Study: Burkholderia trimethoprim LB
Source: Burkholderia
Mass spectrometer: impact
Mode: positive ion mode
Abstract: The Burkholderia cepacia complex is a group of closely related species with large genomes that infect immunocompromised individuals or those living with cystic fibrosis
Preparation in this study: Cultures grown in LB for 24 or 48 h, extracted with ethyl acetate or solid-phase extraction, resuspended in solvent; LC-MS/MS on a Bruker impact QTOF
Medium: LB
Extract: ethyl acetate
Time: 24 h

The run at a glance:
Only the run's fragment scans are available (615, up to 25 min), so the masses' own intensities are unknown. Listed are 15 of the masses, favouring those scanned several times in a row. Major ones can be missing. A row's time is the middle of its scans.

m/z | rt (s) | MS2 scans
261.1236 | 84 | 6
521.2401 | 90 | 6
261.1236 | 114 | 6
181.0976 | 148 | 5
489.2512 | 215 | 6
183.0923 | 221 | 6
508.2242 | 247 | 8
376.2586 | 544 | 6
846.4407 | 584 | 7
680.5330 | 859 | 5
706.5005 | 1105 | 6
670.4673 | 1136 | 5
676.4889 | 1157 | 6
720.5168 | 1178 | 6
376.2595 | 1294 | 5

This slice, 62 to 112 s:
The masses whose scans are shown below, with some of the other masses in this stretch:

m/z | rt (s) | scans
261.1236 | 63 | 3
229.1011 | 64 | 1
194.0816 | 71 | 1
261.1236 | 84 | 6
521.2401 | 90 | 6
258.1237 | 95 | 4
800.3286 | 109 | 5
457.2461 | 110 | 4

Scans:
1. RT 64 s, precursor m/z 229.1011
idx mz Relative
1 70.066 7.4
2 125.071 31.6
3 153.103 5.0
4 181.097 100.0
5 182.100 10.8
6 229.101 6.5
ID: [M+H]+ of C10H16N2O2S; a weak lead is cyclo(methionylpropyl), CSCCC1NC(=O)C2CCCN2C1=O or something close to it.
Peak assignments:
229.101 C10H17N2O2S+ precursor
181.097 C9H13N2O2+ (CH4S lost)
153.103 C8H13N2O+ (C2H4OS lost)
125.071 C6H9N2O+ (C4H8OS lost)
70.066 C4H8N+ (C6H9NO2S lost)

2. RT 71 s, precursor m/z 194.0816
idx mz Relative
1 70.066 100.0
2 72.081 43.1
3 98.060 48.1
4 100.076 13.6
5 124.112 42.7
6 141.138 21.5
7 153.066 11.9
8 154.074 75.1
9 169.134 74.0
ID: Ion formula probably C10H12NO3+. This ion alone may not settle the call. Much of the strong signal is not assigned to this ion.

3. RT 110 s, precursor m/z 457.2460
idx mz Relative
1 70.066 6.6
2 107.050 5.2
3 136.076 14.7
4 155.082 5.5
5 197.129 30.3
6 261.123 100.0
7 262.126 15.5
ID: [M+H]+ of C24H32N4O5; a weak lead is Mabetailiamide, CC(C)C1NC(=O)C2CCCN2C(=O)C(Cc2ccc(O)cc2)NC(=O)C2CCCN2C1=O or something close to it. Likely class: Carboxylic acids and derivatives.
Peak assignments:
261.123 C14H17N2O3+ (C10H16N2O2 lost)
197.129 C10H17N2O2+
155.082 C7H11N2O2+
136.076 C8H10NO+
107.050 C7H7O+
70.066 C4H8N+

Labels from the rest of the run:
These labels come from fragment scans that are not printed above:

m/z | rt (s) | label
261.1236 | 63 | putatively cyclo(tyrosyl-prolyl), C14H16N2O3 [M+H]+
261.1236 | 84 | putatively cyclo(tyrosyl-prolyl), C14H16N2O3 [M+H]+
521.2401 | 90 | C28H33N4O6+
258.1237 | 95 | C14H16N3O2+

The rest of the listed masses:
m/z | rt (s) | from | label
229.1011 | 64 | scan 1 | tentatively cyclo(methionylpropyl) or an isomer, C10H16N2O2S [M+H]+
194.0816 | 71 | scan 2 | tentatively C10H12NO3+ (the spectrum may be mixed)
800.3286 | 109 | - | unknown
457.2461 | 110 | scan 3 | tentatively Mabetailiamide or an isomer, C24H32N4O5 [M+H]+